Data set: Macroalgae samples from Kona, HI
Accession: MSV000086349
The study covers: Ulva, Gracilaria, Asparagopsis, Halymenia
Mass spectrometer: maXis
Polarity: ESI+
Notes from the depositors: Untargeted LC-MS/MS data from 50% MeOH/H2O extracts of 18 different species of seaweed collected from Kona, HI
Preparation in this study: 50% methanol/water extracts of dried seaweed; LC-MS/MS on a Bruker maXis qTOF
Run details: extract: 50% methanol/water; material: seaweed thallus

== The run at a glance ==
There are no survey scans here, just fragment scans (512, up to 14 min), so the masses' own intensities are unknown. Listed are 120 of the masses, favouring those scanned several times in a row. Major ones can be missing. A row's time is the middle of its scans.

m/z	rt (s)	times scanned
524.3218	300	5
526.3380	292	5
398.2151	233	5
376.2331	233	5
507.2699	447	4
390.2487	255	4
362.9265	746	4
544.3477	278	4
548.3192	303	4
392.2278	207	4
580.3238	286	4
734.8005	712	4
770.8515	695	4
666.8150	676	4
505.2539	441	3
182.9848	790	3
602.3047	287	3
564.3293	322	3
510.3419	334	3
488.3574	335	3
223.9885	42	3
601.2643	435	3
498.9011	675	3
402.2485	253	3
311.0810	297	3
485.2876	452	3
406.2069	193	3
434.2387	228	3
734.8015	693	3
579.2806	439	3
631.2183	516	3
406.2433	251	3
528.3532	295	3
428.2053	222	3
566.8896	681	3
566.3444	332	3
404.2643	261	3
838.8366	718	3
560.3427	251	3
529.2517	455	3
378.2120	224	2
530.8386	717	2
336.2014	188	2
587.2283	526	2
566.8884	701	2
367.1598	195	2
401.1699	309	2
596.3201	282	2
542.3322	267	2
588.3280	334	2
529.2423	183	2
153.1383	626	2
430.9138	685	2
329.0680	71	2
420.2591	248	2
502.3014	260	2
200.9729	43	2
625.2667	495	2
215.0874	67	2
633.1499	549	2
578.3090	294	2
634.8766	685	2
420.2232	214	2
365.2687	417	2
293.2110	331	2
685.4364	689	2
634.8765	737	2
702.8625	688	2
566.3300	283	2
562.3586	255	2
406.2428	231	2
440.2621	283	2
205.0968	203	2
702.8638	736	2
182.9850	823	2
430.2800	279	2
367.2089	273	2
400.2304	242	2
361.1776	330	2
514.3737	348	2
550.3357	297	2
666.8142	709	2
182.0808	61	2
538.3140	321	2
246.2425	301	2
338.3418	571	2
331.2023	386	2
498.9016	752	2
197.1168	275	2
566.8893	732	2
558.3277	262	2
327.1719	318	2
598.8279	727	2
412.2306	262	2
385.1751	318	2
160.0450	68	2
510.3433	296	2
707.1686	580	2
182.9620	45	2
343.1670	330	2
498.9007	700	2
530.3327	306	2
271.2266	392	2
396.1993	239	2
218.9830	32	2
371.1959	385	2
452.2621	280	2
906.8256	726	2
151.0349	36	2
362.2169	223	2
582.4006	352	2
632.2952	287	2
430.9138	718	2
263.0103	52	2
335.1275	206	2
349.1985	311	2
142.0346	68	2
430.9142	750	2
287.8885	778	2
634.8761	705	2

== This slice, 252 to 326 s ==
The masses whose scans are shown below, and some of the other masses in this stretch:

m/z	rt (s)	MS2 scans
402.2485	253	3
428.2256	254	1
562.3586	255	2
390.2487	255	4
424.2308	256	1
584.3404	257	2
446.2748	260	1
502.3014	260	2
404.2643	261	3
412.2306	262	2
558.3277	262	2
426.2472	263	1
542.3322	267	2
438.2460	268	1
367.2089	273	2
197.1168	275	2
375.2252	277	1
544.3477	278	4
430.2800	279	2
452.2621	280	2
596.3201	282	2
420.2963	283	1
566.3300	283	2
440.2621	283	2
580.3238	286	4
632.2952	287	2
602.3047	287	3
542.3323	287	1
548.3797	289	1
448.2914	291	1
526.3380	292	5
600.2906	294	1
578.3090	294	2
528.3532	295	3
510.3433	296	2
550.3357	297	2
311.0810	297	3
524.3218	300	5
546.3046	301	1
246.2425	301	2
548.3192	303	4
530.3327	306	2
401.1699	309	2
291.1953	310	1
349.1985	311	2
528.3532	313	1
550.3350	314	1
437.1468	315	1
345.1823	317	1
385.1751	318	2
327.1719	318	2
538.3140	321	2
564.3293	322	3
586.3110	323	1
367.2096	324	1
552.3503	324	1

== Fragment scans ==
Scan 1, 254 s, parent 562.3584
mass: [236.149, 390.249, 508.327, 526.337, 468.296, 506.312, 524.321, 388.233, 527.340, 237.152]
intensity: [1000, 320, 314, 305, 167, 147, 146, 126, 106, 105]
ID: Tentative composition C28H52NO10+.
Fragment ions: m/z 388.233 C19H34NO7+; m/z 390.249 C19H36NO7+; m/z 468.296 C25H42NO7+; m/z 508.327 C28H46NO7+; m/z 526.337 C28H48NO8+

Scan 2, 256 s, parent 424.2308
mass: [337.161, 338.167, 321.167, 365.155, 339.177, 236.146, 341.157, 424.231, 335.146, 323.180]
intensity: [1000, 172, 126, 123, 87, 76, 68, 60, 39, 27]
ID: Tentative composition C20H35NNaO7+. Another ion of the same compound would help confirm this.
Fragment ions: m/z 321.167 C16H26NaO5+; m/z 337.161 C16H26NaO6+; m/z 339.177 C16H28NaO6+; m/z 341.157 C15H26NaO7+; m/z 424.231 precursor

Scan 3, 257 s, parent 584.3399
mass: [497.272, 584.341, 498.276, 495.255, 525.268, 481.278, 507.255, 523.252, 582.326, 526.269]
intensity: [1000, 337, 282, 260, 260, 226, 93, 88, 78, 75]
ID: Tentative composition C28H51NNaO10+. Another ion of the same compound would help confirm this.
Fragment ions: m/z 495.255 C24H40NaO9+; m/z 525.268 C25H42NaO10+; m/z 584.341 precursor

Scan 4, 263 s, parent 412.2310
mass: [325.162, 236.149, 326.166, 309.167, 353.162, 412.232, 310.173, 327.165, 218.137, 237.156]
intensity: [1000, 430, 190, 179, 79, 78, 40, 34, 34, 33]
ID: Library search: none. Tentative formulas, best first: C19H35NNaO7+ 0.21.

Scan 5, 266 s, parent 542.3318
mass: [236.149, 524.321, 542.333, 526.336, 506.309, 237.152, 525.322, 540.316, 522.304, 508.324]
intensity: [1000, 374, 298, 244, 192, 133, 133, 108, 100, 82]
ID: Level 4: C28H48NO9+.
Fragment ions: m/z 506.309 C28H44NO7+; m/z 524.321 C28H46NO8+; m/z 542.333 precursor

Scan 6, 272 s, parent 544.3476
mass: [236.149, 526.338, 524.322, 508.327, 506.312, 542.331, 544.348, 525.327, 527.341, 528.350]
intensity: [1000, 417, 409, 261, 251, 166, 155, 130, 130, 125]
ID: Ion C28H50NO9+, likely [M+H]+ of C28H49NO9; structure open.
Fragment ions: m/z 508.327 C28H46NO7+; m/z 526.338 C28H48NO8+; m/z 544.348 precursor

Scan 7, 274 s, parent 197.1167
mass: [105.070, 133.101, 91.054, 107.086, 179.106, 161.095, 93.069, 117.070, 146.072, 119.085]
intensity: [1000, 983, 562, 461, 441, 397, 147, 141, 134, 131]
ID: [M+H]+ of Loliolide (C11H16O3); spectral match. CC1(C)CC(O)CC2(C)OC(=O)C=C12. Compound class: Benzofurans.
Fragment ions: m/z 91.054 C7H7+; m/z 93.069 C7H9+; m/z 105.070 C8H9+; m/z 107.086 C8H11+; m/z 117.070 C9H9+; m/z 119.085 C9H11+; m/z 133.101 C10H13+; m/z 146.072 C10H10O+•; m/z 161.095 C11H13O+; m/z 179.106 C11H15O2+

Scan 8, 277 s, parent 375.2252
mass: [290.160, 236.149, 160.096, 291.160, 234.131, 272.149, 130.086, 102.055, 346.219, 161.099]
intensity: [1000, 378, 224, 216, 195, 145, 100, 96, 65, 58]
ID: Tentative composition C19H32N2NaO4+. Another ion of the same compound would help confirm this.
Fragment ions: m/z 102.055 C4H8NO2+; m/z 130.086 C6H12NO2+; m/z 160.096 C7H14NO3+; m/z 272.149 C14H21N2NaO2+•; m/z 290.160 C14H23N2NaO3+•

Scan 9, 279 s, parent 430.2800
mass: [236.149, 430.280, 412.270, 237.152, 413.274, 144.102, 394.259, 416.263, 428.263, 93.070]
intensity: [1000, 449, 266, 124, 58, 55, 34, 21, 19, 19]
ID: Ion C22H40NO7+, likely [M+H]+ of C22H39NO7; structure open.
Fragment ions: m/z 144.102 C7H14NO2+; m/z 412.270 C22H38NO6+; m/z 430.280 precursor

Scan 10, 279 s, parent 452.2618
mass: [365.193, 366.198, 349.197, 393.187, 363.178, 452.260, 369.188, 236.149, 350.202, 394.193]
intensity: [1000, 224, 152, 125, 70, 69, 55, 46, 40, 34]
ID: Comes out with scan 9, and together they fit one molecule, C22H39NO7, as [M+H]+ there and [M+Na]+ here. The ion is then C22H39NNaO7+.
Fragment ions: m/z 349.197 C18H30NaO5+; m/z 363.178 C18H28NaO6+; m/z 365.193 C18H30NaO6+; m/z 369.188 C17H30NaO7+; m/z 393.187 C19H30NaO7+; m/z 452.260 precursor

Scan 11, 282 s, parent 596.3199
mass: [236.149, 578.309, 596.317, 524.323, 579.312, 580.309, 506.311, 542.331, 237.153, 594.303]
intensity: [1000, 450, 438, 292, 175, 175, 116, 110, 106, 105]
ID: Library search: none. Formula: undetermined. Mass differences fit H2O to 578.309.

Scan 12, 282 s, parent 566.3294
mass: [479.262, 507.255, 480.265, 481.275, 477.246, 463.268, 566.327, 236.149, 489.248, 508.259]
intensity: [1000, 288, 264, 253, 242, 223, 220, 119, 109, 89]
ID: Ion C28H49NNaO9+, likely [M+Na]+ of C28H49NO9; structure open. Another ion of the same compound would help confirm this.
Fragment ions: m/z 477.246 C24H38NaO8+; m/z 507.255 C25H40NaO9+; m/z 566.327 precursor

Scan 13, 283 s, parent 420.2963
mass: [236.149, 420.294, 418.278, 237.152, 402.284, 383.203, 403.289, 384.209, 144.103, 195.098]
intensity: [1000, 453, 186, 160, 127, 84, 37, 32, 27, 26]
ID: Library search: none. Tentative formulas, best first: C21H42NO7+ 0.91. Top candidate: [M+H]+ of C21H41NO7. Mass differences fit H2O to 402.284.

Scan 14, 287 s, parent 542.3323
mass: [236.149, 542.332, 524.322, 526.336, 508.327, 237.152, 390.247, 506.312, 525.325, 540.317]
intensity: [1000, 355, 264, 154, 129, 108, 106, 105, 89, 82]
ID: Best formula C28H47NO9 as [M+H]+; not identified further.
Fragment ions: m/z 390.247 C19H36NO7+; m/z 506.312 C28H44NO7+; m/z 524.322 C28H46NO8+; m/z 542.332 precursor

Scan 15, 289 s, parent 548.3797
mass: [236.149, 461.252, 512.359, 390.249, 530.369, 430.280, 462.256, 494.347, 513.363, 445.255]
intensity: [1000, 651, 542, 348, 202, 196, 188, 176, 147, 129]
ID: Ion C28H54NO9+, likely [M+H]+ of C28H53NO9; structure open.
Fragment ions: m/z 390.249 C19H36NO7+; m/z 430.280 C22H40NO7+; m/z 494.347 C28H48NO6+; m/z 512.359 C28H50NO7+; m/z 530.369 C28H52NO8+

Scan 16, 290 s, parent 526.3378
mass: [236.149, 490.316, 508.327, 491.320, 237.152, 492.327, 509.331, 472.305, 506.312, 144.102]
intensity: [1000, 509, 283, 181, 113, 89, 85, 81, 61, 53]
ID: A weak lead: LDGTS 18:4;O2, C28H47NO8, [M+H]+.
Fragment ions: m/z 144.102 C7H14NO2+; m/z 472.305 C28H42NO5+; m/z 490.316 C28H44NO6+; m/z 508.327 C28H46NO7+

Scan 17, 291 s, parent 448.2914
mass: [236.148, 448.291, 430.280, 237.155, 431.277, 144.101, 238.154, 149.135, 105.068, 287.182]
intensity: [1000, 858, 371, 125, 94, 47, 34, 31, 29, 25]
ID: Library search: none. Formula: undetermined. Mass differences fit H2O to 430.280.

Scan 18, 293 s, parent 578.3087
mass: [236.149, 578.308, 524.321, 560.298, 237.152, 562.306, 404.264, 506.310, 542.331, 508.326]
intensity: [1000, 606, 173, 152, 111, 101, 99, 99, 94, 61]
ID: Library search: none. Formula: undetermined. Mass differences fit H2O to 560.298.

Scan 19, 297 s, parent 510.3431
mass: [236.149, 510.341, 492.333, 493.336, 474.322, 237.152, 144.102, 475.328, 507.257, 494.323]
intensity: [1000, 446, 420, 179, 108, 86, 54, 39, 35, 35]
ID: Tentative composition C28H48NO7+.
Fragment ions: m/z 144.102 C7H14NO2+; m/z 474.322 C28H44NO5+; m/z 492.333 C28H46NO6+; m/z 510.341 precursor

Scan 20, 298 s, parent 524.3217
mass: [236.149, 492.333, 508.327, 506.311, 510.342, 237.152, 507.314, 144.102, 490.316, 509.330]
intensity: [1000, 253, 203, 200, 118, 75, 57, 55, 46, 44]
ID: Precursor ion composition C28H46NO8+; no structure assigned.
Fragment ions: m/z 144.102 C7H14NO2+; m/z 506.311 C28H44NO7+

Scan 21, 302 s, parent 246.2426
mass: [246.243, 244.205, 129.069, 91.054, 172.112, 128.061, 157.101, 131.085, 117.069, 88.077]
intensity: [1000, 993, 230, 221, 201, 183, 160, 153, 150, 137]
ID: Tentative composition C14H32NO2+.

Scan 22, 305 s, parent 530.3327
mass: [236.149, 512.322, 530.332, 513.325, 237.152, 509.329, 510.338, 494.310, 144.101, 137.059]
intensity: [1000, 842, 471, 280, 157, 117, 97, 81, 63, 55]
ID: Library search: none. Tentative formulas, best first: C27H48NO9+ 0.85. Top candidate: [M+H]+ of C27H47NO9. Under C27H48NO9+: peaks explained: 512.322 C27H46NO8+, 494.310 C27H44NO7+, 144.101 C7H14NO2+, 137.059 C8H9O2+. Mass differences fit H2O to 512.322.

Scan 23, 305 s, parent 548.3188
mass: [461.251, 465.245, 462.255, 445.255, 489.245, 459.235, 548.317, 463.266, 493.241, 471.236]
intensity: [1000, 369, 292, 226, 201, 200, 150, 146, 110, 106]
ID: Tentative composition C28H47NNaO8+.
Fragment ions: m/z 445.255 C24H38NaO6+; m/z 459.235 C24H36NaO7+; m/z 463.266 C24H40NaO7+; m/z 465.245 C23H38NaO8+; m/z 489.245 C25H38NaO8+; m/z 548.317 precursor

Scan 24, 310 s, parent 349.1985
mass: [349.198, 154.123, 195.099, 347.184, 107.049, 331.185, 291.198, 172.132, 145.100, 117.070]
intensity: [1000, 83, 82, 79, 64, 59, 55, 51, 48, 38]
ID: Tentative composition C18H30NaO5+. The call may need more than this one scan.
Fragment ions: m/z 107.049 C7H7O+; m/z 117.070 C9H9+; m/z 195.099 C9H16NaO3+; m/z 349.198 precursor

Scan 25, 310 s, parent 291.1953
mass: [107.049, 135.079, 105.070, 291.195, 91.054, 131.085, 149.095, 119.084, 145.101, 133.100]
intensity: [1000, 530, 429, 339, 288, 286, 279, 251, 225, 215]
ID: The ion is C18H27O3+.
Fragment ions: m/z 91.054 C7H7+; m/z 105.070 C8H9+; m/z 107.049 C7H7O+; m/z 131.085 C10H11+; m/z 145.101 C11H13+; m/z 149.095 C10H13O+; m/z 291.195 precursor

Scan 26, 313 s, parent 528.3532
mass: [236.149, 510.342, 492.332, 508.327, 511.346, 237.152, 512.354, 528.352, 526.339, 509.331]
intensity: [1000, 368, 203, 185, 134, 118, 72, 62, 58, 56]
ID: Ion C28H50NO8+, likely [M+H]+ of C28H49NO8; structure open.
Fragment ions: m/z 492.332 C28H46NO6+; m/z 510.342 C28H48NO7+; m/z 528.352 precursor

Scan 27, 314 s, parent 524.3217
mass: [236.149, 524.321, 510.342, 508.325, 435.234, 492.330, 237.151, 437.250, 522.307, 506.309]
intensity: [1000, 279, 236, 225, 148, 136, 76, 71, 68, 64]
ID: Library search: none. Tentative formulas, best first: C28H46NO8+ 0.85.

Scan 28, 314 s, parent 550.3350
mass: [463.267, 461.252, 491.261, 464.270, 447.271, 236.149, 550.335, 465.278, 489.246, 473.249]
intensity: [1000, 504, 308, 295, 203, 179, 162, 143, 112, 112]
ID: Comes out with scan 26, and the two masses fit one molecule, C28H49NO8, as [M+H]+ there and [M+Na]+ here. The ion is then C28H49NNaO8+.
Fragment ions: m/z 447.271 C24H40NaO6+; m/z 461.252 C24H38NaO7+; m/z 491.261 C25H40NaO8+; m/z 550.335 precursor

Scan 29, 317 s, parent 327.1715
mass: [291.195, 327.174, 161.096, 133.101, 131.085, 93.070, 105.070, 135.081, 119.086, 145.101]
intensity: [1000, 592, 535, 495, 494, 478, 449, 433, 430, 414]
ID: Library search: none. Formula: undetermined. Mass differences fit HCl to 291.195. Low-mass fragments fit 145.101 C11H13+, 133.101 C10H13+, 131.085 C10H11+, 119.086 C9H11+, 105.070 C8H9+, 93.070 C7H9+.

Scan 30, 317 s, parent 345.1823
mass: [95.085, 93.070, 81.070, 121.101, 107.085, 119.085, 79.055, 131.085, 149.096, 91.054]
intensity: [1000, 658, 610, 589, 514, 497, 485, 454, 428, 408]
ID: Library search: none. Formula: undetermined. Low-mass fragments fit 131.085 C10H11+, 121.101 C9H13+, 119.085 C9H11+, 107.085 C8H11+, 95.085 C7H11+, 93.070 C7H9+, 91.054 C7H7+, 81.070 C6H9+, 79.055 C6H7+. Commonly read as 91.054 (benzyl or tropylium), though other structures fit.

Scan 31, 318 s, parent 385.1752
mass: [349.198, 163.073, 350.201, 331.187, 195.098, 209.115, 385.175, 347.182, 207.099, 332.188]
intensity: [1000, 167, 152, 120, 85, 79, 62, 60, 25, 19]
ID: Ion C18H31ClNaO5+, likely [M+Na]+ of C18H31ClO5; structure open.
Fragment ions: m/z 163.073 C8H12NaO2+; m/z 209.115 C10H18NaO3+; m/z 349.198 C18H30NaO5+; m/z 385.175 precursor

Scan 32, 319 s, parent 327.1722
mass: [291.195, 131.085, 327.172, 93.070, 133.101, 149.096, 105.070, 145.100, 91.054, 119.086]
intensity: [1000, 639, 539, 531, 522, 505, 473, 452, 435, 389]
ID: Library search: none. Formula: undetermined. Mass differences fit HCl to 291.195. Low-mass fragments fit 133.101 C10H13+, 131.085 C10H11+, 119.086 C9H11+, 105.070 C8H9+, 93.070 C7H9+, 91.054 C7H7+. Commonly read as 91.054 (benzyl or tropylium), though other structures fit.

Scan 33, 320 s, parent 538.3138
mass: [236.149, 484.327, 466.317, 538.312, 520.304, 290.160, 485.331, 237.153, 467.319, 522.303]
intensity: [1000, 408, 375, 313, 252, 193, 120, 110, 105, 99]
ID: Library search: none. Formula: undetermined. Mass differences fit H2O to 520.304.

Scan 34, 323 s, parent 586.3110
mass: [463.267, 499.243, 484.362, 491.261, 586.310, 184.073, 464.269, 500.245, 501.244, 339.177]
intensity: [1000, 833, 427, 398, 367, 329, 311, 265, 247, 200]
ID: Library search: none. Formula: undetermined.

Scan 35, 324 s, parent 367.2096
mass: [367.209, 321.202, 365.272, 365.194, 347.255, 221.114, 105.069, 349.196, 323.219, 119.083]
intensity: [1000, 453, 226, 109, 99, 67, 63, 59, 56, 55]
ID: The ion is C18H32NaO6+.
Fragment ions: m/z 105.069 C8H9+; m/z 221.114 C11H18NaO3+; m/z 321.202 C17H30NaO4+; m/z 323.219 C17H32NaO4+; m/z 367.209 precursor

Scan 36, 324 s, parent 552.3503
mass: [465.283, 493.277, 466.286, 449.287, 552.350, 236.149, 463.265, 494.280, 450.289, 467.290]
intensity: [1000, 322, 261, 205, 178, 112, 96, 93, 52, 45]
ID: Ion C28H51NNaO8+, likely [M+Na]+ of C28H51NO8; structure open. Another ion of the same compound would help confirm this.
Fragment ions: m/z 449.287 C24H42NaO6+; m/z 463.265 C24H40NaO7+; m/z 493.277 C25H42NaO8+; m/z 552.350 precursor

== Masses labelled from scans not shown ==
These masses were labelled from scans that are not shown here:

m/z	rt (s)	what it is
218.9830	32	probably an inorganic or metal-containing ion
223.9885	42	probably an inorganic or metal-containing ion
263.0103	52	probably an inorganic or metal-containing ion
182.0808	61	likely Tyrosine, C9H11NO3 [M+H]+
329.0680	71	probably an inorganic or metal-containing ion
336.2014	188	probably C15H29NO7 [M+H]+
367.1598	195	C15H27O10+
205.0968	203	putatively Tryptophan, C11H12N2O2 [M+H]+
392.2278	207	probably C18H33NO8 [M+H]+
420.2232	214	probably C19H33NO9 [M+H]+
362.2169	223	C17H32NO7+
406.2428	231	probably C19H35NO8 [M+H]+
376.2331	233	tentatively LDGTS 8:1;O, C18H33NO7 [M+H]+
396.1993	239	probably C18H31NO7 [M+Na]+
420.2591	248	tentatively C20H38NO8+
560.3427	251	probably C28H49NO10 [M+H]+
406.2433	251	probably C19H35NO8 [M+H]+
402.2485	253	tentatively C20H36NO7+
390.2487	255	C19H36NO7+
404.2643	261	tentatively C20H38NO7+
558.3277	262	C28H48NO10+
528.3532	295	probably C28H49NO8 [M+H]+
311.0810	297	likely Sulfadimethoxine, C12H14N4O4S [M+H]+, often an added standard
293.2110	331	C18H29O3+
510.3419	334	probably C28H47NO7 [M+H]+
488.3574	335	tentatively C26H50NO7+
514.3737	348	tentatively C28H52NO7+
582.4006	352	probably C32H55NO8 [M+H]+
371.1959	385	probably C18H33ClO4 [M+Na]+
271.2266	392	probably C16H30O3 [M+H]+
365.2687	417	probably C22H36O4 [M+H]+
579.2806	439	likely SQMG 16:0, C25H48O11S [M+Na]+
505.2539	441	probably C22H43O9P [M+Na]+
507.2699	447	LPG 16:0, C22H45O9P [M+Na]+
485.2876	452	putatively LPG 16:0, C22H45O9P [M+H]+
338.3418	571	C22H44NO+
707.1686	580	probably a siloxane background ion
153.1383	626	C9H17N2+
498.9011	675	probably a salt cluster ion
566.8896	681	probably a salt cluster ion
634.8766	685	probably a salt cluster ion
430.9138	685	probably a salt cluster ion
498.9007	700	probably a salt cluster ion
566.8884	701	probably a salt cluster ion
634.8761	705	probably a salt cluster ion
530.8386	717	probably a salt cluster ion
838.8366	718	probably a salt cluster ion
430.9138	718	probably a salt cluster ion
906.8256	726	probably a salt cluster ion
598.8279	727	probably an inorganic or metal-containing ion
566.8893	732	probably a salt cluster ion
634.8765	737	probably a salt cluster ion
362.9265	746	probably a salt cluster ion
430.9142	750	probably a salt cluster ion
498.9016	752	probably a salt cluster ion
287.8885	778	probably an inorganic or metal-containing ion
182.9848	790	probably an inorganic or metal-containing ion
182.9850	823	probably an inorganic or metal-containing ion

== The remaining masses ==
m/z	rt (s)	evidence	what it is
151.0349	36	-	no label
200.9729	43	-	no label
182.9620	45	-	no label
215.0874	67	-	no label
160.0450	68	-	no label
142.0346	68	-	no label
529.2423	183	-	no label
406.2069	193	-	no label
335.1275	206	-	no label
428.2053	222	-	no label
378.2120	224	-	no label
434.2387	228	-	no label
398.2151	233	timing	probably [M+Na]+ of the molecule that gives 376.2331 (tentatively LDGTS 8:1;O)
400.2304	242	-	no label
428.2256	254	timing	probably [M+Na]+ of the molecule that gives 406.2433 (C19H35NO8)
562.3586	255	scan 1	tentatively C28H52NO10+
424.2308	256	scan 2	tentatively C20H35NNaO7+
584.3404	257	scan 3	tentatively C28H51NNaO10+
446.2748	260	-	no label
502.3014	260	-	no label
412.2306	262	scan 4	no label
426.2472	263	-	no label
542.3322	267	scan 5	C28H48NO9+
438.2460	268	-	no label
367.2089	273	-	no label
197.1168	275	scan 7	putatively Loliolide, C11H16O3 [M+H]+
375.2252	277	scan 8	tentatively C19H32N2NaO4+
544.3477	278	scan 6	probably C28H49NO9 [M+H]+
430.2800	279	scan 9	probably C22H39NO7 [M+H]+
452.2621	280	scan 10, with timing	probably [M+Na]+ of the molecule that gives 430.2800 (C22H39NO7)
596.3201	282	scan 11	no label
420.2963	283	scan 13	no label
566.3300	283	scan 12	probably C28H49NO9 [M+Na]+
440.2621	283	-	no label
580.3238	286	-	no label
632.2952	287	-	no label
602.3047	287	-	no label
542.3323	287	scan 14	probably C28H47NO9 [M+H]+
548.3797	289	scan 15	probably C28H53NO9 [M+H]+
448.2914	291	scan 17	no label
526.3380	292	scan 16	tentatively LDGTS 18:4;O2, C28H47NO8 [M+H]+
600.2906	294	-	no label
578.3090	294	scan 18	no label
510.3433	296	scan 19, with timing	probably [M+H-H2O]+ of the molecule that gives 528.3532 (C28H49NO8)
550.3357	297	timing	probably [M+Na]+ of the molecule that gives 528.3532 (C28H49NO8)
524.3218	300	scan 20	C28H46NO8+
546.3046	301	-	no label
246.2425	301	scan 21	tentatively C14H32NO2+
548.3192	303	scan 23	tentatively C28H47NNaO8+
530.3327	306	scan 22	no label
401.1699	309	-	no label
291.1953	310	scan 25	C18H27O3+
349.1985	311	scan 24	tentatively C18H30NaO5+
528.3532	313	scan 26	probably C28H49NO8 [M+H]+
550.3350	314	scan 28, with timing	probably [M+Na]+ of the molecule that gives 528.3532 (C28H49NO8)
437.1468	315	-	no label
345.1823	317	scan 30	no label
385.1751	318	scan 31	probably C18H31ClO5 [M+Na]+
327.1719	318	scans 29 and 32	no label
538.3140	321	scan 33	no label
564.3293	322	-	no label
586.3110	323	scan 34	no label
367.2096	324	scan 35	C18H32NaO6+
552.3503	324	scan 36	probably C28H51NO8 [M+Na]+
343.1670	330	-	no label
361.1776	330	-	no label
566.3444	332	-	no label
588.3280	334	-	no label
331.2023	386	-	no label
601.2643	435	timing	probably [M+2Na-H]+ of the molecule that gives 579.2806 (likely SQMG 16:0)
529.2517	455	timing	probably [M+2Na-H]+ of the molecule that gives 485.2876 (putatively LPG 16:0)
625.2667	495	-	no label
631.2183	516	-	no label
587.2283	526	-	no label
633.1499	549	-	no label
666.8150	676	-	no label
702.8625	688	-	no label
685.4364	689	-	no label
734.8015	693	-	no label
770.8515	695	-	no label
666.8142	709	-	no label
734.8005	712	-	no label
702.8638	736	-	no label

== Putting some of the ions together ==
- At 233 s, 2 masses probably come from one molecule, tentatively LDGTS 8:1;O (C18H33NO7): 376.2331 [M+H]+ and 398.2151 [M+Na]+.
- At 251 s, 2 masses probably come from one molecule, C19H35NO8: 406.2433 [M+H]+ and 428.2256 [M+Na]+.
- At 279 s, 2 masses probably come from one molecule, C22H39NO7: 430.2800 [M+H]+ and 452.2621 [M+Na]+.
- At 295 s, 3 masses probably come from one molecule, C28H49NO8: 528.3532 [M+H]+, 550.3357 [M+Na]+ and 510.3433 [M+H-H2O]+.
- At 313 s, 2 masses probably come from one molecule, C28H49NO8: 528.3532 [M+H]+ and 550.3350 [M+Na]+.
- At 439 s, 2 masses probably come from one molecule, likely SQMG 16:0 (C25H48O11S): 579.2806 [M+Na]+ and 601.2643 [M+2Na-H]+.
- At 452 s, 2 masses probably come from one molecule, putatively LPG 16:0 (C22H45O9P): 485.2876 [M+H]+ and 529.2517 [M+2Na-H]+.